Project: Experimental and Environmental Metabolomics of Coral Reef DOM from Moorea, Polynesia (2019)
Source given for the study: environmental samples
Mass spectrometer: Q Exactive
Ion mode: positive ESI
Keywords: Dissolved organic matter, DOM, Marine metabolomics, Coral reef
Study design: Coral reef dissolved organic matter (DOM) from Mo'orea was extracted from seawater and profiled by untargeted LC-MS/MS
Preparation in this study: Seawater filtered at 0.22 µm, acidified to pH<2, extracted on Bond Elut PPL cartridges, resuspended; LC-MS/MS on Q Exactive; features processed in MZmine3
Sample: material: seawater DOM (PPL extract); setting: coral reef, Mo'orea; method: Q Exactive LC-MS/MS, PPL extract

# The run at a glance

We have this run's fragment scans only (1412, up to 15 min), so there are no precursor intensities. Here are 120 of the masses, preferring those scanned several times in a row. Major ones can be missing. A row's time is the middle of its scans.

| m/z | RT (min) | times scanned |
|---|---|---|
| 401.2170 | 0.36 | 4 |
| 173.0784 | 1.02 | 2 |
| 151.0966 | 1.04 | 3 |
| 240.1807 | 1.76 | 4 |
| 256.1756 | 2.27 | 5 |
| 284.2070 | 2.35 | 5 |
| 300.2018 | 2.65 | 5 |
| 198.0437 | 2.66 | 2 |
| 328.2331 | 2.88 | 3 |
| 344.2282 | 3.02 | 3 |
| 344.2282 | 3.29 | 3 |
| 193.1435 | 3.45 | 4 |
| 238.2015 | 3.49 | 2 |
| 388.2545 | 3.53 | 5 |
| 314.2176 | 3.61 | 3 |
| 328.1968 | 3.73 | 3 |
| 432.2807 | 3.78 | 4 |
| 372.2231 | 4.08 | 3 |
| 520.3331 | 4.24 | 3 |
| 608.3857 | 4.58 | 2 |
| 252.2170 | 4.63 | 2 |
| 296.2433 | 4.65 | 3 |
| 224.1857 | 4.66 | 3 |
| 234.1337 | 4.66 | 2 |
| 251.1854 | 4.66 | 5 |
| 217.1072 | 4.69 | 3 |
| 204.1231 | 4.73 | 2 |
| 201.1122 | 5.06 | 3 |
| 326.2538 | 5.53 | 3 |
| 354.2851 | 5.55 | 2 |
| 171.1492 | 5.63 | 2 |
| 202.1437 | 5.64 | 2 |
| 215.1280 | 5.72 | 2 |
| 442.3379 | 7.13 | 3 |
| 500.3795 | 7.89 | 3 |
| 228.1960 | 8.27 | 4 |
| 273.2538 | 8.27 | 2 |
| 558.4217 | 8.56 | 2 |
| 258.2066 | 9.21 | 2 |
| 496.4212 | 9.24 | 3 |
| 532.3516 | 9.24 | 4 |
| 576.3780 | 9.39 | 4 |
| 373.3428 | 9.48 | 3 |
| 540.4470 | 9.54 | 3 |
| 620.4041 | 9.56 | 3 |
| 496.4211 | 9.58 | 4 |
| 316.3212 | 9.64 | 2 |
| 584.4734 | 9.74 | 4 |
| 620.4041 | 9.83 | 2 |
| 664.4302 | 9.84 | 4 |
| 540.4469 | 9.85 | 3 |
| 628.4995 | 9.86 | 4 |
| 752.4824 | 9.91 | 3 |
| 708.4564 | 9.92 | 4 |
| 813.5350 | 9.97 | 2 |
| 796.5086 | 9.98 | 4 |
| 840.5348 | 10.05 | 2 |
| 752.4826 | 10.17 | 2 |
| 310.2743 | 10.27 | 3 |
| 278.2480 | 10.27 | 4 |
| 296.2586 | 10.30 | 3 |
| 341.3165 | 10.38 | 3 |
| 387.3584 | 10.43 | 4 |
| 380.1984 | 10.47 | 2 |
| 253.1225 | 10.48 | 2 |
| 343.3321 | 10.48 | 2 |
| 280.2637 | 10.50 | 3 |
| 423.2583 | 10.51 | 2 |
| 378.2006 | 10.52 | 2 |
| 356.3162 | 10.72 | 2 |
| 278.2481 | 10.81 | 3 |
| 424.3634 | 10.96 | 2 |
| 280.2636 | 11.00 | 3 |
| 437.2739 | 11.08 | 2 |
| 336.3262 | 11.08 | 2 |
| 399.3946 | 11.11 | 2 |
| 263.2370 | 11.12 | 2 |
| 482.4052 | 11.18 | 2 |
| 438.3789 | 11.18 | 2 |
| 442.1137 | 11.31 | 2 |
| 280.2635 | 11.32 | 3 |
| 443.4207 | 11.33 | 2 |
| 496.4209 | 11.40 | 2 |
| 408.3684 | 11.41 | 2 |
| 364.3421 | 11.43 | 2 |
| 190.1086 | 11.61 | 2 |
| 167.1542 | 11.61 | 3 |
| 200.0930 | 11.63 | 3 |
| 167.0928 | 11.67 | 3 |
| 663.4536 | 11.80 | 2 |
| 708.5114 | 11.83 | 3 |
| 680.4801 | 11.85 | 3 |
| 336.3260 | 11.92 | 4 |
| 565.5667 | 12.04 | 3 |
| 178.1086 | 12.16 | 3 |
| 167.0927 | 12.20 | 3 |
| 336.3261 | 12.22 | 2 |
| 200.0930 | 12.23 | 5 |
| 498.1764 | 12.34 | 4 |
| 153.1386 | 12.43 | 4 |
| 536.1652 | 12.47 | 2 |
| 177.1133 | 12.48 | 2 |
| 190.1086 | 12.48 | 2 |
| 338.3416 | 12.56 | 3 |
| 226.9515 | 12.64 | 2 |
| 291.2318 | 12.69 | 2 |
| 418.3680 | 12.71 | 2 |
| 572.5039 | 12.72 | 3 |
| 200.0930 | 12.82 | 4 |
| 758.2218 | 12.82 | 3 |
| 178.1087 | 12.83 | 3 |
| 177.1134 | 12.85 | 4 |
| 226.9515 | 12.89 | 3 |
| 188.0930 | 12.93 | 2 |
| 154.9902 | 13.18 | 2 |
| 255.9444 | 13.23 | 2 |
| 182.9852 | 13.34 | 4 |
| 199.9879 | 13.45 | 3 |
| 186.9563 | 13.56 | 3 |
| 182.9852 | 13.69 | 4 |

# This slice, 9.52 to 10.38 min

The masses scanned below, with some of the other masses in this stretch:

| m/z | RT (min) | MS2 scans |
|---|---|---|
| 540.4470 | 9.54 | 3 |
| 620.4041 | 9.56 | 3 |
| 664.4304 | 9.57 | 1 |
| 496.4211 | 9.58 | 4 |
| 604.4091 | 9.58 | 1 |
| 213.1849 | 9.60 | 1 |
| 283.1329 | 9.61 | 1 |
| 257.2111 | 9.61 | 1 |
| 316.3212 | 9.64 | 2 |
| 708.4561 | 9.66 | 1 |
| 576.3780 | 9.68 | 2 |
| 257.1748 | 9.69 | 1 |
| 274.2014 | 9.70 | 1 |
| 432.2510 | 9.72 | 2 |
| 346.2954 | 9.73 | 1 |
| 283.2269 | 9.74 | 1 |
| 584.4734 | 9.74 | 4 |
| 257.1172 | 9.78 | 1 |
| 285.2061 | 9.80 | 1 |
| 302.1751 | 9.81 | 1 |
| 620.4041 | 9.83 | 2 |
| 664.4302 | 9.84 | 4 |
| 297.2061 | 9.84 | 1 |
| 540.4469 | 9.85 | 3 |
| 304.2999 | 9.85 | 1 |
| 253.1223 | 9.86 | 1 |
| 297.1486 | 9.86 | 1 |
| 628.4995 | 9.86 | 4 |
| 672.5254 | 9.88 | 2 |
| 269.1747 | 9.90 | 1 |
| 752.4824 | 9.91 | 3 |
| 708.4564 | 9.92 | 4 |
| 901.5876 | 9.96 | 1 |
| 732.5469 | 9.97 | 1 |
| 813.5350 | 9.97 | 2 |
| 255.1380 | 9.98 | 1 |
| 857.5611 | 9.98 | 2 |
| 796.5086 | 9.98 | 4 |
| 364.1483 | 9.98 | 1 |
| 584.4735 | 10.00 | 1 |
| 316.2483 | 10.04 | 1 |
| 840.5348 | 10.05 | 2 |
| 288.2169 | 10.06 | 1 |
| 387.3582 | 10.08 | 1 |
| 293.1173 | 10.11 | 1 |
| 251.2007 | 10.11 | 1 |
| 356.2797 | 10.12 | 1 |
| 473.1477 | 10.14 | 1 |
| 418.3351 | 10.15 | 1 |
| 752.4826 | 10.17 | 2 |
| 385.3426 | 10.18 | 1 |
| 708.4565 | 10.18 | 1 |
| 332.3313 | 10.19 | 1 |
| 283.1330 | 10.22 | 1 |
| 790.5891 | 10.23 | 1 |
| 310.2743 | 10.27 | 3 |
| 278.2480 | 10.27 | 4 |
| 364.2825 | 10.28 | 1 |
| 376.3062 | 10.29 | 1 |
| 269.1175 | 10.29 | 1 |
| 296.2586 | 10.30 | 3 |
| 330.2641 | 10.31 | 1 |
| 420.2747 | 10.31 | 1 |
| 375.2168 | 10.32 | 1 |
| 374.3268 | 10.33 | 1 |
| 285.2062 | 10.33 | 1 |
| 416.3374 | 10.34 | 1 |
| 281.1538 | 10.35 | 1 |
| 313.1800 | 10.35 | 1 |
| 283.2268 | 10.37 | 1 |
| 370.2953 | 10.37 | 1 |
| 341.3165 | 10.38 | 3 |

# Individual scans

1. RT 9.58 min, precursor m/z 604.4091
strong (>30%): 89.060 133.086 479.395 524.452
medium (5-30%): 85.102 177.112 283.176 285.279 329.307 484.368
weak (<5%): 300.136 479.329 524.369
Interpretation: Best ion formula, uncertain: C28H62NO10S+. This spectrum alone may not be enough to confirm it. (p = 0.53).
Fragment ions:
  85.102: C6H13+
  89.060: C4H9O2+
  133.086: C6H13O3+
  177.112: C8H17O4+
  283.176: C12H27O7+
  285.279: C18H37O2+
  479.395: C26H55O7+
Chance of each structure for C28H58O10S [M+NH4]+:
  CCCCCCCCCCCCCCCCOCCOCCOCCOCCOCCOCCOS(=O)(=O)O, p=30%
  other, p=70%

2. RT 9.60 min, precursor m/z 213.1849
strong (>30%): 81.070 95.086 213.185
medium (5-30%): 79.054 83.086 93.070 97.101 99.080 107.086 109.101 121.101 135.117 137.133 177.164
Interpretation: C13H25O2+; most likely C13H24O2 as [M+H]+. No structure assigned. (p = 0.89).
Fragment ions:
  79.054: C6H7+
  81.070: C6H9+
  83.086: C6H11+
  93.070: C7H9+
  95.086: C7H11+
  97.101: C7H13+
  99.080: C6H11O+
  107.086: C8H11+
  109.101: C8H13+
  135.117: C10H15+
  137.133: C10H17+ (loss of C3H8O2)
  177.164: C13H21+ (loss of 2 H2O)
  213.185: C13H25O2+ (precursor)

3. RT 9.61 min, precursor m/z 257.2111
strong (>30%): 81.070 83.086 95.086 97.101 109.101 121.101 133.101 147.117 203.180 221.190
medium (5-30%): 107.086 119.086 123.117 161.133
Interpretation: Level 3: related to the [M+H-H2O]+ ion of Brassylic acid, O=C(O)CCCCCCCCCCCC(=O)O, with +C2H6 (+30.0470 Da). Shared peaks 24, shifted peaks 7. Ion formula C15H29O3+. The link is tentative.
Fragment ions:
  81.070: C6H9+
  83.086: C6H11+
  95.086: C7H11+
  97.101: C7H13+
  107.086: C8H11+
  109.101: C8H13+
  119.086: C9H11+
  121.101: C9H13+
  123.117: C9H15+
  161.133: C12H17+
  203.180: C15H23+ (loss of 3 H2O)
  221.190: C15H25O+ (loss of 2 H2O)

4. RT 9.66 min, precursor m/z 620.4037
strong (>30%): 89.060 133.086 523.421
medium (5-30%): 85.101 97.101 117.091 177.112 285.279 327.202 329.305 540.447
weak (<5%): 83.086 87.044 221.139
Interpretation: [M+NH4]+ of C28H58O11S; a weak lead is CCCCCCCCCCCCCCOCCOCCOCCOCCOCCOCCOCCOS(=O)(=O)O or something close to it. (p = 0.52). Class: Organic sulfuric acids and derivatives.
Fragment ions:
  85.101: C6H13+
  89.060: C4H9O2+
  97.101: C7H13+
  117.091: C6H13O2+
  133.086: C6H13O3+
  177.112: C8H17O4+
  285.279: C18H37O2+
  327.202: C14H31O8+
  329.305: C20H41O3+
  523.421: C28H59O8+ (loss of H3NO3S)
Chance of each structure for C28H58O11S [M+NH4]+:
  CCCCCCCCCCCCCCOCCOCCOCCOCCOCCOCCOCCOS(=O)(=O)O, p=43%
  other, p=57%

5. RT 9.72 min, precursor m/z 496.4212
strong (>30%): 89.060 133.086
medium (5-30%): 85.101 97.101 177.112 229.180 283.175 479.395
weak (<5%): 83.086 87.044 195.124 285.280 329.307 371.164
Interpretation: [M+NH4]+ of C26H54O7; a weak lead is 3,6,9,12,15,18-Hexaoxadotriacontan-1-ol, CCCCCCCCCCCCCCOCCOCCOCCOCCOCCOCCO or something close to it. (p = 0.52). Class: Organooxygen compounds.
Fragment ions:
  85.101: C6H13+
  97.101: C7H13+
  229.180: C13H25O3+
  283.175: C12H27O7+
  479.395: C26H55O7+ (loss of NH3)
Chance of each structure for C26H54O7 [M+NH4]+:
  3,6,9,12,15,18-Hexaoxadotriacontan-1-ol, CCCCCCCCCCCCCCOCCOCCOCCOCCOCCOCCO, p=36%
  other, p=64%

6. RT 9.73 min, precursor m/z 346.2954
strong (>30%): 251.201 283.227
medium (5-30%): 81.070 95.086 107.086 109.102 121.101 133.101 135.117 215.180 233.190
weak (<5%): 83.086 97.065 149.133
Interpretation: C19H40NO4+; most likely C19H36O4 as [M+NH4]+. No structure assigned. (p = 0.92). Class: Fatty Acyls.
Fragment ions:
  81.070: C6H9+
  83.086: C6H11+
  95.086: C7H11+
  97.065: C6H9O+
  107.086: C8H11+
  109.102: C8H13+
  121.101: C9H13+
  133.101: C10H13+
  135.117: C10H15+
  149.133: C11H17+
  215.180: C16H23+
  233.190: C16H25O+
  251.201: C16H27O2+
  283.227: C17H31O3+

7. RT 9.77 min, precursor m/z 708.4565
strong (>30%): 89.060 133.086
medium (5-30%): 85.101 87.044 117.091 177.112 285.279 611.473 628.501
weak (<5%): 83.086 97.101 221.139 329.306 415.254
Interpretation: [M+NH4]+ of C32H66O13S; a weak lead is CCCCCCCCCCCCCCOCCOCCOCCOCCOCCOCCOCCOCCOCCOS(=O)(=O)O or something close to it. (p = 0.51). Class: Organic sulfuric acids and derivatives.
Fragment ions:
  85.101: C6H13+
  87.044: C4H7O2+
  89.060: C4H9O2+
  97.101: C7H13+
  117.091: C6H13O2+
  133.086: C6H13O3+
  177.112: C8H17O4+
  221.139: C10H21O5+
  285.279: C18H37O2+
  329.306: C20H41O3+
  415.254: C18H39O10+
  611.473: C32H67O10+ (loss of H3NO3S)
Chance of each structure for C32H66O13S [M+NH4]+:
  CCCCCCCCCCCCCCOCCOCCOCCOCCOCCOCCOCCOCCOCCOS(=O)(=O)O, p=47%
  other, p=53%

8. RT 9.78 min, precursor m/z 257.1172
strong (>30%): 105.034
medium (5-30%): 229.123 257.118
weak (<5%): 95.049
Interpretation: C16H17O3+; most likely C16H16O3 as [M+H]+. No structure assigned. (p = 0.92).
Fragment ions:
  105.034: C7H5O+
  229.123: C15H17O2+ (loss of CO)
  257.118: C16H17O3+ (precursor)
Chance of each structure for C16H16O3 [M+H]+:
  3-cyclohexyl-4-hydroxynaphthalene-1,2-dione, O=C1C(=O)c2ccccc2C(O)=C1C1CCCCC1, p=35%
  Hyperenone B, C=CC(C)(C)c1c(O)oc(-c2ccccc2)cc1=O, p=4%
  Dihydroketoprofen, CC(C(=O)O)C1C=CC=C(C(=O)c2ccccc2)C1, p=4%
  other, p=57%

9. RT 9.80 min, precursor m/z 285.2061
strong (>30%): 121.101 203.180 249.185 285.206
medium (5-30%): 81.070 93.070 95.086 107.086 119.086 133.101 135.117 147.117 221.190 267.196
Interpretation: Level 3: related to the [M+H]+ ion of 8-hydroxy-8-(3-octyloxiran-2-yl)octanoic acid, CCCCCCCCC1OC1C(O)CCCCCCC(=O)O, with -C2H6 (-30.0470 Da). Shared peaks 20, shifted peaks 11. That gives C16H28O4 ([M+H]+). The scaffold is a hypothesis.
Fragment ions:
  81.070: C6H9+
  93.070: C7H9+
  95.086: C7H11+
  107.086: C8H11+
  119.086: C9H11+
  121.101: C9H13+
  135.117: C10H15+
  147.117: C11H15+
  203.180: C15H23+
  221.190: C15H25O+ (loss of CH2O2 + H2O)
  249.185: C16H25O2+ (loss of 2 H2O)
  285.206: C16H29O4+ (precursor)

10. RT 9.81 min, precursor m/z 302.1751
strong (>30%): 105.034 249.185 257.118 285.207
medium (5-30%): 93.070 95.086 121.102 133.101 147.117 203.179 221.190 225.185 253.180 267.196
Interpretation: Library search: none. No confident formula. Mass differences fit C2H7N to 257.118. Small ions: 147.117 C11H15+, 133.101 C10H13+, 121.102 C9H13+, 95.086 C7H11+, 93.070 C7H9+.

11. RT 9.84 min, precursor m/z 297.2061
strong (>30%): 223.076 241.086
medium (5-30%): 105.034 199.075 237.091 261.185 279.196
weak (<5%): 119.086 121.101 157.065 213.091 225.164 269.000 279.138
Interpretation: Composition C17H29O4+; not identified further. A better scan would help confirm this. Much of the strong signal is not assigned to this ion.

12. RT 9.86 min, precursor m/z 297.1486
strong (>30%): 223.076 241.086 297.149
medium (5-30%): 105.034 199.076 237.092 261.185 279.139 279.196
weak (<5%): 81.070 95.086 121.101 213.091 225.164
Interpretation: Composition C19H21O3+; not identified further. (p = 1.00).
Fragment ions:
  105.034: C7H5O+
  199.076: C13H11O2+ (loss of C6H10O)
  223.076: C15H11O2+ (loss of C4H10O)
  237.092: C16H13O2+ (loss of C3H8O)
  241.086: C15H13O3+ (loss of C4H8)
  279.139: C19H19O2+ (loss of H2O)
  297.149: C19H21O3+ (precursor)

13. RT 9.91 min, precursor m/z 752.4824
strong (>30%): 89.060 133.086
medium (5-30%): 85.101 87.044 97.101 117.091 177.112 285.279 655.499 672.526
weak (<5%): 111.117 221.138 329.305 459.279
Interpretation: [M+NH4]+ of C34H70O14S; a weak lead is CCCCCCCCCCCCCCOCCOCCOCCOCCOCCOCCOCCOCCOCCOCCOS(=O)(=O)O or something close to it. (p = 0.57).
Fragment ions:
  85.101: C6H13+
  87.044: C4H7O2+
  89.060: C4H9O2+
  97.101: C7H13+
  117.091: C6H13O2+
  133.086: C6H13O3+
  177.112: C8H17O4+
  285.279: C18H37O2+
  329.305: C20H41O3+
  655.499: C34H71O11+ (loss of H3NO3S)

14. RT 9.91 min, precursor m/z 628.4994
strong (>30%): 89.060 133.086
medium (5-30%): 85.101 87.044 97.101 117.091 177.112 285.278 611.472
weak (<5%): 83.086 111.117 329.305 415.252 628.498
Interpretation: Composition C32H70NO10+; not identified further. (p = 0.96). Class: Organooxygen compounds.
Fragment ions:
  83.086: C6H11+
  85.101: C6H13+
  87.044: C4H7O2+
  89.060: C4H9O2+
  97.101: C7H13+
  117.091: C6H13O2+
  133.086: C6H13O3+
  177.112: C8H17O4+
  285.278: C18H37O2+
  611.472: C32H67O10+ (loss of NH3)
  628.498: C32H70NO10+ (precursor)

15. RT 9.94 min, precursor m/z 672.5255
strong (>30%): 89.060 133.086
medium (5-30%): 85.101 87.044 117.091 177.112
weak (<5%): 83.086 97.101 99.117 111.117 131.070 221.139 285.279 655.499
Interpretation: C34H74NO11+; most likely C34H70O11 as [M+NH4]+. No structure assigned. (p = 0.90).
Fragment ions:
  85.101: C6H13+
  87.044: C4H7O2+
  89.060: C4H9O2+
  97.101: C7H13+
  117.091: C6H13O2+
  133.086: C6H13O3+
  177.112: C8H17O4+
Chance of each structure for C34H70O11 [M+NH4]+:
  CCCCCCCCCCCCCCOCCOCCOCCOCCOCCOCCOCCOCCOCCOCCO, p=28%
  CCCCCCCCCCCCC(C)OCCOCCOCCOCCOCCOCCOCCOCCOCCOCCO (in silico), p=5%
  other, p=67%

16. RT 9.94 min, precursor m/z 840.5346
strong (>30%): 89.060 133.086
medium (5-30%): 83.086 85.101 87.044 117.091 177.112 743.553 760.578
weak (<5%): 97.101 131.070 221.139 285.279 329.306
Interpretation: [M+NH4]+ of C38H78O16S; a weak lead is CCCCCCCCCCCCCCOCCOCCOCCOCCOCCOCCOCCOCCOCCOCCOCCOCCOS(=O)(=O)O or something close to it. (p = 0.64).
Fragment ions:
  83.086: C6H11+
  85.101: C6H13+
  87.044: C4H7O2+
  89.060: C4H9O2+
  97.101: C7H13+
  117.091: C6H13O2+
  133.086: C6H13O3+
  177.112: C8H17O4+
  285.279: C18H37O2+
  743.553: C38H79O13+ (loss of H3NO3S)

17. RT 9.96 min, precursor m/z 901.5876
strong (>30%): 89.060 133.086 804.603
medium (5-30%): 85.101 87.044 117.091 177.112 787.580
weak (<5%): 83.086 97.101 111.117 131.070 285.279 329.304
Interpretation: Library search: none. No confident formula. Small ions: 133.086 C6H13O3+, 117.091 C6H13O2+, 89.060 C4H9O2+, 87.044 C4H7O2+, 85.101 C6H13+.

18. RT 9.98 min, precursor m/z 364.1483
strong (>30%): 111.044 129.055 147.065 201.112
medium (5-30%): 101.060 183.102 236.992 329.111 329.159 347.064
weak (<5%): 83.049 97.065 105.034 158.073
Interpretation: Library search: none. Candidate ion formulas, none certain: C15H23N3NaO6+, score 0.08. Small ions: 147.065 C6H11O4+, 129.055 C6H9O3+, 111.044 C6H7O2+, 101.060 C5H9O2+.

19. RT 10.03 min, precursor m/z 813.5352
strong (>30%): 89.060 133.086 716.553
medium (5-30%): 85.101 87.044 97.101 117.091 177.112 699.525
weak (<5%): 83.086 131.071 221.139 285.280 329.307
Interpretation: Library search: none. No confident formula. Small ions: 133.086 C6H13O3+, 117.091 C6H13O2+, 97.101 C7H13+, 89.060 C4H9O2+, 87.044 C4H7O2+, 85.101 C6H13+.

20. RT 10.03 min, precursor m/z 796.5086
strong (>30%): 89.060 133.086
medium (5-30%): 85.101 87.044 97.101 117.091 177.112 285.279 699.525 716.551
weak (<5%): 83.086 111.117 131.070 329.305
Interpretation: [M+NH4]+ of C36H74O15S; a weak lead is CCCCCCCCCCCCCCOCCOCCOCCOCCOCCOCCOCCOCCOCCOCCOCCOS(=O)(=O)O or something close to it. (p = 0.57).
Fragment ions:
  85.101: C6H13+
  87.044: C4H7O2+
  89.060: C4H9O2+
  97.101: C7H13+
  117.091: C6H13O2+
  133.086: C6H13O3+
  177.112: C8H17O4+
  285.279: C18H37O2+
  329.305: C20H41O3+
  699.525: C36H75O12+ (loss of H3NO3S)

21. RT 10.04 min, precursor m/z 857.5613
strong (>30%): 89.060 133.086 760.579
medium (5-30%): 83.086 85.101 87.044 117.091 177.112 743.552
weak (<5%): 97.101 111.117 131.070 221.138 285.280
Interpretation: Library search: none. No confident formula. Small ions: 133.086 C6H13O3+, 117.091 C6H13O2+, 89.060 C4H9O2+, 87.044 C4H7O2+, 85.101 C6H13+, 83.086 C6H11+.

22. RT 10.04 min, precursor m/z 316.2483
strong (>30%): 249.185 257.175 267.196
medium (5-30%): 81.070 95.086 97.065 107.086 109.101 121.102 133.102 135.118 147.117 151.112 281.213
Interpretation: C17H34NO4+; most likely C17H30O4 as [M+NH4]+. No structure assigned. (p = 0.92).
Fragment ions:
  81.070: C6H9+
  95.086: C7H11+
  97.065: C6H9O+
  107.086: C8H11+
  109.101: C8H13+
  121.102: C9H13+
  133.102: C10H13+
  135.118: C10H15+
  147.117: C11H15+
  151.112: C10H15O+
  249.185: C16H25O2+
  257.175: C14H25O4+ (loss of C3H9N)
  267.196: C16H27O3+
  281.213: C17H29O3+ (loss of H2O + NH3)

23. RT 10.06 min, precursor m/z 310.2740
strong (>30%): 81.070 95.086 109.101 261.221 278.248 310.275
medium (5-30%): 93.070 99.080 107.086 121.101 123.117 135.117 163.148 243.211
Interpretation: Composition C19H36NO2+; not identified further. (p = 0.99).
Fragment ions:
  81.070: C6H9+
  93.070: C7H9+
  95.086: C7H11+
  99.080: C6H11O+
  107.086: C8H11+
  109.101: C8H13+
  121.101: C9H13+
  123.117: C9H15+
  135.117: C10H15+
  163.148: C12H19+
  243.211: C18H27+
  261.221: C18H29O+
  278.248: C18H32NO+ (loss of CH4O)
  310.275: C19H36NO2+ (precursor)

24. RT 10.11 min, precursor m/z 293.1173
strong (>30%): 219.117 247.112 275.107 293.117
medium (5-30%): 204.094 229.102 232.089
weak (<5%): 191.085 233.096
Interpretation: C19H17O3+; most likely C19H16O3 as [M+H]+. No structure assigned. (p = 0.85).
Fragment ions:
  219.117: C17H15+ (loss of C2H2O3)
  229.102: C18H13+ (loss of CH2O2 + H2O)
  232.089: C17H12O+•
  247.112: C18H15O+ (loss of CH2O2)
  275.107: C19H15O2+ (loss of H2O)
  293.117: C19H17O3+ (precursor)

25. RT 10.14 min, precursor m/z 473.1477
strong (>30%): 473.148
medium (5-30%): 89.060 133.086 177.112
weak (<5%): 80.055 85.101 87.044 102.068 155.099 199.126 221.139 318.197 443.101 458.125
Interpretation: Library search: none. No confident formula. Small ions: 133.086 C6H13O3+, 89.060 C4H9O2+, 87.044 C4H7O2+, 85.101 C6H13+.

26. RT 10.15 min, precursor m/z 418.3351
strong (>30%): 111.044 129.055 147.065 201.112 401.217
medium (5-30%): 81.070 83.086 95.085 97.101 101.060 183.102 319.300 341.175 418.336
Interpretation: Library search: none. No confident formula. Small ions: 147.065 C6H11O4+, 129.055 C6H9O3+, 111.044 C6H7O2+, 101.060 C5H9O2+, 97.101 C7H13+, 95.085 C7H11+, 83.086 C6H11+, 81.070 C6H9+.

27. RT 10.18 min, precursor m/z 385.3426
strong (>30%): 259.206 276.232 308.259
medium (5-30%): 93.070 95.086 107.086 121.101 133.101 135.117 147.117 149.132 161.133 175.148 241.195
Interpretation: Best ion formula, uncertain: C22H45N2O3+. This spectrum alone may not be enough to confirm it. (p = 0.66).
Fragment ions:
  93.070: C7H9+
  95.086: C7H11+
  107.086: C8H11+
  121.101: C9H13+
  133.101: C10H13+
  135.117: C10H15+
  147.117: C11H15+
  149.132: C11H17+
  161.133: C12H17+
  175.148: C13H19+
  308.259: C19H34NO2+

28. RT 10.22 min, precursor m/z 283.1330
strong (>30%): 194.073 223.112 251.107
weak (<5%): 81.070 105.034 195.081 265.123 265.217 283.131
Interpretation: Composition C18H19O3+; not identified further. (p = 0.99).
Fragment ions:
  194.073: C14H10O+•
  195.081: C14H11O+ (loss of C4H8O2)
  223.112: C16H15O+ (loss of C2H4O2)
  251.107: C17H15O2+ (loss of CH4O)
  283.131: C18H19O3+ (precursor)

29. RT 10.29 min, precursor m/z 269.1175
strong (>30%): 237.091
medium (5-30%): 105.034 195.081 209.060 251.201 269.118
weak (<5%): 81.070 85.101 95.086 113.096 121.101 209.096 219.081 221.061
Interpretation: C17H17O3+; most likely C17H16O3 as [M+H]+. No structure assigned. (p = 0.89).
Fragment ions:
  105.034: C7H5O+
  121.101: C9H13+
  195.081: C14H11O+ (loss of C3H6O2)
  209.060: C14H9O2+ (loss of C3H8O)
  209.096: C15H13O+ (loss of C2H4O2)
  237.091: C16H13O2+ (loss of CH4O)
  269.118: C17H17O3+ (precursor)

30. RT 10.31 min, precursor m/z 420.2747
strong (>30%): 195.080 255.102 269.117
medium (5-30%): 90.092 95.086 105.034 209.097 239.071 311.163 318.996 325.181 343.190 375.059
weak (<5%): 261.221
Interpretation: Best ion formula, uncertain: C24H38NO5+. Much of the strong signal is not assigned to this ion.

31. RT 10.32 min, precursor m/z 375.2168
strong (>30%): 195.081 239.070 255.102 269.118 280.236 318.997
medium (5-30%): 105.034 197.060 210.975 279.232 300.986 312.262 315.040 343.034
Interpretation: Best ion formula, uncertain: C22H31O5+. Much of the strong signal is not assigned to this ion.

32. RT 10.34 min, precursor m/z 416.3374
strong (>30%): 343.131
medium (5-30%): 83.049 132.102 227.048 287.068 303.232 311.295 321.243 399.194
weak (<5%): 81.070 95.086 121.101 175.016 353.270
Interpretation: Best ion formula, uncertain: C23H46NO5+. Another ion of the same compound would help confirm this. Much of the strong signal is not assigned to this ion.

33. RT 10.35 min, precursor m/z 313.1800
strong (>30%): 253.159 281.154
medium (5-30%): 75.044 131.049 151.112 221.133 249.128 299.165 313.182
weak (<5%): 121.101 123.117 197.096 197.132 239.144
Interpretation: Composition C20H25O3+; not identified further. (p = 0.99).
Fragment ions:
  75.044: C3H7O2+
  131.049: C9H7O+
  151.112: C10H15O+
  221.133: C17H17+ (loss of C3H8O3)
  249.128: C18H17O+
  253.159: C18H21O+ (loss of C2H4O2)
  281.154: C19H21O2+ (loss of CH4O)
  299.165: C19H23O3+ (loss of CH2)
  313.182: C20H25O3+ (precursor)

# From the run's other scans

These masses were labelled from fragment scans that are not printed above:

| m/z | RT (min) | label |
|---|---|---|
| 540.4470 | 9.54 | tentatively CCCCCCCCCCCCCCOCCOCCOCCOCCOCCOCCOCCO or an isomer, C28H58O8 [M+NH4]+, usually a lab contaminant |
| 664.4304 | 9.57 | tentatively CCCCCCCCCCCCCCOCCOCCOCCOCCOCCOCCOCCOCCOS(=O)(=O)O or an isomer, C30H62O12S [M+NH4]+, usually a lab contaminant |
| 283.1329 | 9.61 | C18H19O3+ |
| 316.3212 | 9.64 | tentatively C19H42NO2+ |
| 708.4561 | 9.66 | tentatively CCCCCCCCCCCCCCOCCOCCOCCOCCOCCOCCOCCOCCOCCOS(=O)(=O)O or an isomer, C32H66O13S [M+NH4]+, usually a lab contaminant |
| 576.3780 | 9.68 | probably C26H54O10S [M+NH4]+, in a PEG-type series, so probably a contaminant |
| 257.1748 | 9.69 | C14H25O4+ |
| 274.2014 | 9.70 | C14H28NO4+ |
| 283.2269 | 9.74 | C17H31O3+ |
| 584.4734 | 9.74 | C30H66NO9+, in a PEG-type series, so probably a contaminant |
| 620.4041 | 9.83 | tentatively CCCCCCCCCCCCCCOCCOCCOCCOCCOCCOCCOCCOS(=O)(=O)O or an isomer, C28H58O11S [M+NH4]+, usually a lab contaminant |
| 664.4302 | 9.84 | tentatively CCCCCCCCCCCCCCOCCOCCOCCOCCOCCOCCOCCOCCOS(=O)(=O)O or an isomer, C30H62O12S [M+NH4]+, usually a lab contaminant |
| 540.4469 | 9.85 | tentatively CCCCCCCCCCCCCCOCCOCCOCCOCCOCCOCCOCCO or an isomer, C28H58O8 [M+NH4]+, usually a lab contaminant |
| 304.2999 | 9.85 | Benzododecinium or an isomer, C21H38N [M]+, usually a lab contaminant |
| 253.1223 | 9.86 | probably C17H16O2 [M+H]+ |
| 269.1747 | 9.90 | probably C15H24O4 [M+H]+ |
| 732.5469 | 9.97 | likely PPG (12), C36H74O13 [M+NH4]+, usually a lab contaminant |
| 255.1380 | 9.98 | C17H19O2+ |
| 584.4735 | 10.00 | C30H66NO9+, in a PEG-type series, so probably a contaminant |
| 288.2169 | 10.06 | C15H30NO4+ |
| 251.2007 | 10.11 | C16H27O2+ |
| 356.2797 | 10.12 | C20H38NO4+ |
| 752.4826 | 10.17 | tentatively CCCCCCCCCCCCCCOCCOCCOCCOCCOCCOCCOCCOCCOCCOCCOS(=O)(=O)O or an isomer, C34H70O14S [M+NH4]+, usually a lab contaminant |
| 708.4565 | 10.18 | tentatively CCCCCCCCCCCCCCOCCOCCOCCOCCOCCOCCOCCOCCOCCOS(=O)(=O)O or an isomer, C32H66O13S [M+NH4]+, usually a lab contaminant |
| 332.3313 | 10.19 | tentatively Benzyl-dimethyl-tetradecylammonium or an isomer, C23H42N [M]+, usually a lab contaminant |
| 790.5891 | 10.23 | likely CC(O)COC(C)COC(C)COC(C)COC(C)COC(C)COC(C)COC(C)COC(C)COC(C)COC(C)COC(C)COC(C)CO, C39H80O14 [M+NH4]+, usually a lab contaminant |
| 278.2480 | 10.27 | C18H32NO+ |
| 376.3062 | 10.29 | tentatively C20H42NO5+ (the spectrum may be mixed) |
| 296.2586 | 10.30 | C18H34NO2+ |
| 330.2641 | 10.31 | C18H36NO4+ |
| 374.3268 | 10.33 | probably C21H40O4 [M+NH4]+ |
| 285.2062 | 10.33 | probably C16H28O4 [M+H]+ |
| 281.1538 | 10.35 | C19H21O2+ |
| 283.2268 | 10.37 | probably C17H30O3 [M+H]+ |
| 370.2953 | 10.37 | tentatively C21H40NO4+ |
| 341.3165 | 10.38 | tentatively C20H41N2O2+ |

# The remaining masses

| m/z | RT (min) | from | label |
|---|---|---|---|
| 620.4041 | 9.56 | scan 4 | tentatively CCCCCCCCCCCCCCOCCOCCOCCOCCOCCOCCOCCOS(=O)(=O)O or an isomer, C28H58O11S [M+NH4]+, usually a lab contaminant |
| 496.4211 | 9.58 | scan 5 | tentatively 3,6,9,12,15,18-Hexaoxadotriacontan-1-ol or an isomer, C26H54O7 [M+NH4]+, usually a lab contaminant |
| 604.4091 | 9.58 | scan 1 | tentatively C28H62NO10S+ |
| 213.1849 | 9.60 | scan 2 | probably C13H24O2 [M+H]+ |
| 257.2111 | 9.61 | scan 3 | C15H29O3+ |
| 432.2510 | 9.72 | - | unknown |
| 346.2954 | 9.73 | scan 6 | probably C19H36O4 [M+NH4]+ |
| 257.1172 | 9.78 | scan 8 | probably C16H16O3 [M+H]+ |
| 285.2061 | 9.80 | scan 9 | probably C16H28O4 [M+H]+ |
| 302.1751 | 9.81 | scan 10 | unknown |
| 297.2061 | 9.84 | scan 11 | probably C17H29O4+ (the spectrum may be mixed) |
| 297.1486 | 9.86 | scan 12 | C19H21O3+ |
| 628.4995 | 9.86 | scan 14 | C32H70NO10+, in a PEG-type series, so probably a contaminant |
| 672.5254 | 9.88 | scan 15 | probably C34H70O11 [M+NH4]+, in a PEG-type series, so probably a contaminant |
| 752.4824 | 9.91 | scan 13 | tentatively CCCCCCCCCCCCCCOCCOCCOCCOCCOCCOCCOCCOCCOCCOCCOS(=O)(=O)O or an isomer, C34H70O14S [M+NH4]+, usually a lab contaminant |
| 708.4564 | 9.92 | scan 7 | tentatively CCCCCCCCCCCCCCOCCOCCOCCOCCOCCOCCOCCOCCOCCOS(=O)(=O)O or an isomer, C32H66O13S [M+NH4]+, usually a lab contaminant |
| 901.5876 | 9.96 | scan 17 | unknown |
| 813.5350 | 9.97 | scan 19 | unknown |
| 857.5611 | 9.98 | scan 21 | unknown |
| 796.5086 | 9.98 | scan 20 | tentatively CCCCCCCCCCCCCCOCCOCCOCCOCCOCCOCCOCCOCCOCCOCCOCCOS(=O)(=O)O or an isomer, C36H74O15S [M+NH4]+, usually a lab contaminant |
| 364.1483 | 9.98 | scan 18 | unknown |
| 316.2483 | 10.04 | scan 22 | probably C17H30O4 [M+NH4]+ |
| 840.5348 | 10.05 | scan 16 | tentatively CCCCCCCCCCCCCCOCCOCCOCCOCCOCCOCCOCCOCCOCCOCCOCCOCCOS(=O)(=O)O or an isomer, C38H78O16S [M+NH4]+, usually a lab contaminant |
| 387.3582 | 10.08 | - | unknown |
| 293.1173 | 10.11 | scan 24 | probably C19H16O3 [M+H]+ |
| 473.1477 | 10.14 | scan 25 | unknown |
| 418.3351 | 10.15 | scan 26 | unknown |
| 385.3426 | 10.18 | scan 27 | tentatively C22H45N2O3+ |
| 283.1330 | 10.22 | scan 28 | C18H19O3+ |
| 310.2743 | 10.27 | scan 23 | C19H36NO2+ |
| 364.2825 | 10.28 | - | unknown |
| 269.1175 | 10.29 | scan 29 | probably C17H16O3 [M+H]+ |
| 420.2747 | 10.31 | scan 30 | tentatively C24H38NO5+ (the spectrum may be mixed) |
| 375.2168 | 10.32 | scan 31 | tentatively C22H31O5+ (the spectrum may be mixed) |
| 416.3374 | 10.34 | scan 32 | tentatively C23H46NO5+ (the spectrum may be mixed) |
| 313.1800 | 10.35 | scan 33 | C20H25O3+ |